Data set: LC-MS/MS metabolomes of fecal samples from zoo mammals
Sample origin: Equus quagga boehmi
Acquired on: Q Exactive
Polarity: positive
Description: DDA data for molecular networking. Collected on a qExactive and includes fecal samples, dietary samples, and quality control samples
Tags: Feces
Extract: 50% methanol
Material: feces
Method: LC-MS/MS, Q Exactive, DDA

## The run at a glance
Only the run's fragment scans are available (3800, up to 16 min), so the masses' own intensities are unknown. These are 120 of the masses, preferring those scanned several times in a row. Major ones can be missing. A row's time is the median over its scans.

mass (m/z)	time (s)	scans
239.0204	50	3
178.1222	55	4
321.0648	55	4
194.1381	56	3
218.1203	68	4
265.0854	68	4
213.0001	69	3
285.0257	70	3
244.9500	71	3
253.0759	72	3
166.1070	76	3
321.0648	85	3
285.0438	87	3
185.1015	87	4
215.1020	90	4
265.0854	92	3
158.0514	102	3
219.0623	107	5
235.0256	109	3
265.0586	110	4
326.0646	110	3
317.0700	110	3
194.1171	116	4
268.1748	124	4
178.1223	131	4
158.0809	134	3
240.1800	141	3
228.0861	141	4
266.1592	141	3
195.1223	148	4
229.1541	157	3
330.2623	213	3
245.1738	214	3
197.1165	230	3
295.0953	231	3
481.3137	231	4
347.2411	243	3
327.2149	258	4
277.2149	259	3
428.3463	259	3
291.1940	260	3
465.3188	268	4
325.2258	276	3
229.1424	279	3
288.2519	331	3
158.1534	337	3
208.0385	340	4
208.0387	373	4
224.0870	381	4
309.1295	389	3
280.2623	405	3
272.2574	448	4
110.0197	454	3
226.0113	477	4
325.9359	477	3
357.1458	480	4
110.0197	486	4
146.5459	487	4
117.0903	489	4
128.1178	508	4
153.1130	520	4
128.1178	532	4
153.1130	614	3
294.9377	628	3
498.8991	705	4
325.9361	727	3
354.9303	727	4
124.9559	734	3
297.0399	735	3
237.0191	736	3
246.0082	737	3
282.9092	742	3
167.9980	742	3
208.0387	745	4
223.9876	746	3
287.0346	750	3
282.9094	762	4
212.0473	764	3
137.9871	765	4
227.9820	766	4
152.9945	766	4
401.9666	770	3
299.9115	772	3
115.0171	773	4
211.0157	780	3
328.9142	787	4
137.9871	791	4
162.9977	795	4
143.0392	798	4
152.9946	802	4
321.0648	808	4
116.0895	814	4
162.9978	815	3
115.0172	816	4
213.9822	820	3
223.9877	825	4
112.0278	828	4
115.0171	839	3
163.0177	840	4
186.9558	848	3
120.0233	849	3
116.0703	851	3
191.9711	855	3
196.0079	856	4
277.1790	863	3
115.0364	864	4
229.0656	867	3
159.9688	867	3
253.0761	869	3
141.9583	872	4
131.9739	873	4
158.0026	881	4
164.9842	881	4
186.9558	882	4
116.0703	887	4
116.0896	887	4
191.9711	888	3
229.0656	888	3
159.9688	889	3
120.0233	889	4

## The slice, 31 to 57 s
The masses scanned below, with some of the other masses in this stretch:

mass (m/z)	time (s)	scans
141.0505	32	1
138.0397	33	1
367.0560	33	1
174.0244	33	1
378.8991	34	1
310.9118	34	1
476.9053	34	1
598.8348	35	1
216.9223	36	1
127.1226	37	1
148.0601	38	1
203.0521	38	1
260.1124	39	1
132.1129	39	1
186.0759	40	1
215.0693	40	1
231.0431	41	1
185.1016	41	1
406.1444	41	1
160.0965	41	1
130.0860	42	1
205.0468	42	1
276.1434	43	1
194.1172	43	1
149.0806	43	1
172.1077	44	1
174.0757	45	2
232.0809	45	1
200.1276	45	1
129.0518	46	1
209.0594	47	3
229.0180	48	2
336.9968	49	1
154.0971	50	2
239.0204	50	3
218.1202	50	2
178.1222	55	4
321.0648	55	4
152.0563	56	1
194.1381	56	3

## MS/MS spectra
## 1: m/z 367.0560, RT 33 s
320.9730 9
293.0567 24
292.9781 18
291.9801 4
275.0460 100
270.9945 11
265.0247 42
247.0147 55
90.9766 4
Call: Losses from the precursor: C2H2O3 to 293.0567. Candidate ion formulas, none certain: C13H16N2NaO7S+, score 0.19.

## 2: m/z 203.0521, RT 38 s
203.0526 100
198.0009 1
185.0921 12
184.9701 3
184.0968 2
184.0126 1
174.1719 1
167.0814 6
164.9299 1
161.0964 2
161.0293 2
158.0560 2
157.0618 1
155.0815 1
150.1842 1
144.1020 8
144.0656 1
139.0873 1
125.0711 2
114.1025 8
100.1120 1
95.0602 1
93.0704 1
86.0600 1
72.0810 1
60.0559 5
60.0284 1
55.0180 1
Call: Ion formula probably C6H12NaO6+. A better scan would help confirm this.

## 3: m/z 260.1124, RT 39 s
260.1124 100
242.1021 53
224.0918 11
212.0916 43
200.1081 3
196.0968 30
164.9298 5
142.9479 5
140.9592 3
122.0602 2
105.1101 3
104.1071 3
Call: Losses from the precursor: H2O to 242.1021, 2 H2O to 224.0918, CH2O2 + H2O to 196.0968. Candidate ion formulas, none certain: C11H18NO6+, score 0.86. If right, neutral C11H17NO6, [M+H]+. Assuming C11H18NO6+: peaks explained: 242.1021 C11H16NO5+, 224.0918 C11H14NO4+, 212.0916 C10H14NO4+, 196.0968 C10H14NO3+, 122.0602 C7H8NO+, 104.1071 C5H14NO+.

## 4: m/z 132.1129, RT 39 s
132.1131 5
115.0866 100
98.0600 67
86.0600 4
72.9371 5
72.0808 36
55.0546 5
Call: Tentatively N-carbamoylputrescine, NCCCCNC(N)=O (C5H13N3O, [M+H]+). Estimated probability 0.68.
Possible structures for C5H13N3O [M+H]+ (probability): N-carbamoylputrescine, NCCCCNC(N)=O: 0.68 | none of these: 0.32
Peak assignments: 132.1131 C5H14N3O+ precursor | 115.0866 C5H11N2O+ | 86.0600 C4H8NO+ | 72.0808 C4H10N+ | 55.0546 C4H7+

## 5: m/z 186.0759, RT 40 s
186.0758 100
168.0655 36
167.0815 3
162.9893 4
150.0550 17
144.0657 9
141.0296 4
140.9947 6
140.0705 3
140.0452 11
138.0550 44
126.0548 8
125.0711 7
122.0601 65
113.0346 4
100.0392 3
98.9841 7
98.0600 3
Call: C8H12NO4+; most likely C8H11NO4 as [M+H]+. No structure assigned. Estimated probability 0.76.
Peak assignments: 186.0758 C8H12NO4+ precursor | 168.0655 C8H10NO3+ | 150.0550 C8H8NO2+ | 144.0657 C6H10NO3+ | 140.0705 C7H10NO2+ | 138.0550 C7H8NO2+ | 126.0548 C6H8NO2+ | 122.0601 C7H8NO+ | 100.0392 C4H6NO2+ | 98.0600 C5H8NO+

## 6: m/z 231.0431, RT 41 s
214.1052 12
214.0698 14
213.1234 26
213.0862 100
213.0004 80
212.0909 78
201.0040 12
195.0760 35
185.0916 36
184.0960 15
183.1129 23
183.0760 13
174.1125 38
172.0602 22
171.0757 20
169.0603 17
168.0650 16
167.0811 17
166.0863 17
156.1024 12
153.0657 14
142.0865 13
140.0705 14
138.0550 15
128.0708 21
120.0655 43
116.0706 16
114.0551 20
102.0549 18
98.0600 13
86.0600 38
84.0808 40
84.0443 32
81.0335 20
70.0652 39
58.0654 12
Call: Small ions: 171.0757 C7H11N2O3+, 169.0603 C7H9N2O3+, 153.0657 C7H9N2O2+, 140.0705 C7H10NO2+, 138.0550 C7H8NO2+, 128.0708 C6H10NO2+, 116.0706 C5H10NO2+, 114.0551 C5H8NO2+, 102.0549 C4H8NO2+, 98.0600 C5H8NO+, 86.0600 C4H8NO+, 84.0808 C5H10N+, 84.0443 C4H6NO+, 81.0335 C5H5O+, 70.0652 C4H8N+, 58.0654 C3H8N+.

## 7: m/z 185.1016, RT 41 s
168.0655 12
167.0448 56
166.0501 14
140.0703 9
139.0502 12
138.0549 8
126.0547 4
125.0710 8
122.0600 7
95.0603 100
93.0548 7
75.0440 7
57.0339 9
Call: Ion formula probably C6H17O6+. This ion alone may not settle the call. Much of the strong signal is not assigned to this ion.

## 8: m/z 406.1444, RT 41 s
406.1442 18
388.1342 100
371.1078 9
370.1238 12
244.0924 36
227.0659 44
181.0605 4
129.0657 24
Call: Ion formula probably C15H24N3O10+. Estimated probability 0.83.
Peak assignments: 406.1442 C15H24N3O10+ precursor | 388.1342 C15H22N3O9+ | 371.1078 C15H19N2O9+ | 370.1238 C15H20N3O8+ | 244.0924 C9H14N3O5+ | 227.0659 C9H11N2O5+ | 181.0605 C8H9N2O3+ | 129.0657 C5H9N2O2+

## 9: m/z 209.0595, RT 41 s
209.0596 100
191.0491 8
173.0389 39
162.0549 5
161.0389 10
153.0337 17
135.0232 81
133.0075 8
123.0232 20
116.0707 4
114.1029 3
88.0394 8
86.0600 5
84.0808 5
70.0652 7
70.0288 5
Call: Losses from the precursor: 2 H2O to 173.0389. Small ions: 88.0394 C3H6NO2+, 86.0600 C4H8NO+, 84.0808 C5H10N+, 70.0652 C4H8N+, 70.0288 C3H4NO+.

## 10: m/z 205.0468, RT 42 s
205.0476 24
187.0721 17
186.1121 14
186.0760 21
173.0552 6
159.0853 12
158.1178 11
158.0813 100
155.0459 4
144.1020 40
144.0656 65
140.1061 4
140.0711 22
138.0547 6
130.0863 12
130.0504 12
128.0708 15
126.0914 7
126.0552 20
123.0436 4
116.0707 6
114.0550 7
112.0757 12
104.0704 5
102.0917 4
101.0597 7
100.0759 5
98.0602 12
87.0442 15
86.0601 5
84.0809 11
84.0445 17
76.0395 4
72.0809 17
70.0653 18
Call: Small ions: 173.0552 C6H9N2O4+, 138.0547 C7H8NO2+, 130.0504 C5H8NO3+, 126.0552 C6H8NO2+, 116.0707 C5H10NO2+, 114.0550 C5H8NO2+, 101.0597 C5H9O2+, 87.0442 C4H7O2+, 86.0601 C4H8NO+, 84.0445 C4H6NO+, 72.0809 C4H10N+, 70.0653 C4H8N+.

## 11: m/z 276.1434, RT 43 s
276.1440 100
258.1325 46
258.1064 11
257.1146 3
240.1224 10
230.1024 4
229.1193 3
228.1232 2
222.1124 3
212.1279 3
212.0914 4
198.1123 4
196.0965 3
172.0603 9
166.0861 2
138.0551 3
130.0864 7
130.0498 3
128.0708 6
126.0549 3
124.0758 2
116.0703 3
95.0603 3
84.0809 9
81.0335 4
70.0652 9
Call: Ion formula probably C12H22NO6+.

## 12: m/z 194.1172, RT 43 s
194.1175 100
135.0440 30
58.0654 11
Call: [M]+ of C11H16NO2; a weak lead is (4-carboxyphenyl)methyl-trimethylazanium, C[N+](C)(C)Cc1ccc(C(=O)O)cc1 or something close to it. Estimated probability 0.52.
Possible structures for C11H16NO2 [M]+ (probability): (4-carboxyphenyl)methyl-trimethylazanium, C[N+](C)(C)Cc1ccc(C(=O)O)cc1: 0.50 | (3-carboxyphenyl)methyl-trimethylazanium, C[N+](C)(C)Cc1cccc(C(=O)O)c1: 0.06 | none of these: 0.44
Peak assignments: 194.1175 C11H16NO2+ precursor | 135.0440 C8H7O2+ | 58.0654 C3H8N+

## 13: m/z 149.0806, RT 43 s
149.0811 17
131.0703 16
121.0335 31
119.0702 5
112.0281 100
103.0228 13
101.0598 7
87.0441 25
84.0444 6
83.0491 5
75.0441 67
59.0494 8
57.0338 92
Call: Ion formula C6H13O4+; adduct and structure open. Estimated probability 0.99.
Peak assignments: 149.0811 C6H13O4+ precursor | 131.0703 C6H11O3+ | 119.0702 C5H11O3+ | 101.0598 C5H9O2+ | 87.0441 C4H7O2+ | 83.0491 C5H7O+ | 75.0441 C3H7O2+ | 59.0494 C3H7O+ | 57.0338 C3H5O+

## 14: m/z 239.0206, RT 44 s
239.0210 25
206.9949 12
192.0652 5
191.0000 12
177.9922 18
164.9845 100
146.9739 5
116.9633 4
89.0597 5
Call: Likely iron adduct ion: FeC6H15O6+. Estimated probability 0.93.

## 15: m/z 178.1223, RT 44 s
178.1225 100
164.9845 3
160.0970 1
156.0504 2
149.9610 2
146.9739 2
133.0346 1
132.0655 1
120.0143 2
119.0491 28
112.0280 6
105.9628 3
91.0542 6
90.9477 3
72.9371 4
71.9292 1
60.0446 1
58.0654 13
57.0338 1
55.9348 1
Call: C11H16NO+; most likely C11H15NO as [M+H]+. No structure assigned. Estimated probability 0.84.
Peak assignments: 178.1225 C11H16NO+ precursor | 119.0491 C8H7O+ | 91.0542 C7H7+ | 60.0446 C2H6NO+ | 58.0654 C3H8N+ | 57.0338 C3H5O+

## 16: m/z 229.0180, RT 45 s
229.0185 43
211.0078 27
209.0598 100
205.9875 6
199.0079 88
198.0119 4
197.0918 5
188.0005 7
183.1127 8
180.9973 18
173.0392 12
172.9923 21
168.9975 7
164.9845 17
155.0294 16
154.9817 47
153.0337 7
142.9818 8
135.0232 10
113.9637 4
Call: Losses from the precursor: H2O to 211.0078, CH2O to 199.0079.

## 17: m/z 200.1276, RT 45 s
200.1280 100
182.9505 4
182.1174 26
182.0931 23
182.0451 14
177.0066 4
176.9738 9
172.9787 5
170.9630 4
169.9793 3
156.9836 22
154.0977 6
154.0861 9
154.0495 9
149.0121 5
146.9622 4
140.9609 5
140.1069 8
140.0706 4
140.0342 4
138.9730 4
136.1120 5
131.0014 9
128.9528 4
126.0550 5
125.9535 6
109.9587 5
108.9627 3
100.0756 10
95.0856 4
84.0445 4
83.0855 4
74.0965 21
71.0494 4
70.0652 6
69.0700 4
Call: Ion formula C10H18NO3+; adduct and structure open. Estimated probability 0.92.
Peak assignments: 200.1280 C10H18NO3+ precursor | 182.1174 C10H16NO2+ | 182.0931 C10H14O3+• | 154.0861 C8H12NO2+ | 140.1069 C8H14NO+ | 140.0706 C7H10NO2+ | 136.1120 C9H14N+ | 126.0550 C6H8NO2+ | 100.0756 C5H10NO+ | 95.0856 C7H11+ | 84.0445 C4H6NO+ | 83.0855 C6H11+ | 74.0965 C4H12N+ | 71.0494 C4H7O+ | 70.0652 C4H8N+ | 69.0700 C5H9+

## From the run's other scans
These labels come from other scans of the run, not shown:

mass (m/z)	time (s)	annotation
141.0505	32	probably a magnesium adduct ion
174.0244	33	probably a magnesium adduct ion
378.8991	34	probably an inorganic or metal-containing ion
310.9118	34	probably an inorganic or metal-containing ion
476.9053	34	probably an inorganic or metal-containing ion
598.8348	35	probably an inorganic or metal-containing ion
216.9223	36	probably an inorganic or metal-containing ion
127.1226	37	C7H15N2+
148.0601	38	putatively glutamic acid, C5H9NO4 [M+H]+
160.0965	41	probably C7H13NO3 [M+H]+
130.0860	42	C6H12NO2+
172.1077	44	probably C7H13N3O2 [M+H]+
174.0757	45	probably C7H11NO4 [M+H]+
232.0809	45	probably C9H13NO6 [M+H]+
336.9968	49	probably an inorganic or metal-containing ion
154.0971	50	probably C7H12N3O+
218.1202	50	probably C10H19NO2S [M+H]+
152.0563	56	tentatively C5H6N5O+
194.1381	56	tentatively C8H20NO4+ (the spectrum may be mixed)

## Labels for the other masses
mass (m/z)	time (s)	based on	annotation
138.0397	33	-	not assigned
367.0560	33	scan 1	not assigned
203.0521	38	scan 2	tentatively C6H12NaO6+
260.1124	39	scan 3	not assigned
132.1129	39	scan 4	tentatively N-carbamoylputrescine, C5H13N3O [M+H]+
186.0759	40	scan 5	probably C8H11NO4 [M+H]+
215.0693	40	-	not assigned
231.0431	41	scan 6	not assigned
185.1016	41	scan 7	tentatively C6H17O6+ (the spectrum may be mixed)
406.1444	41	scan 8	tentatively C15H24N3O10+
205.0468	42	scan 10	not assigned
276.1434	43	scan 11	tentatively C12H22NO6+
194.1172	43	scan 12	tentatively (4-carboxyphenyl)methyl-trimethylazanium or an isomer, C11H16NO2 [M]+, usually a lab contaminant
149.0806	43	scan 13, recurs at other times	C6H13O4+ (perhaps background, or a peak's tail)
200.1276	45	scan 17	C10H18NO3+
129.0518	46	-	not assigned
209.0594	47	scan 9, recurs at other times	not assigned (perhaps background, or a peak's tail)
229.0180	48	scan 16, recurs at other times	not assigned (perhaps background, or a peak's tail)
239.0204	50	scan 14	probably an iron adduct ion
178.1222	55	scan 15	probably C11H15NO [M+H]+
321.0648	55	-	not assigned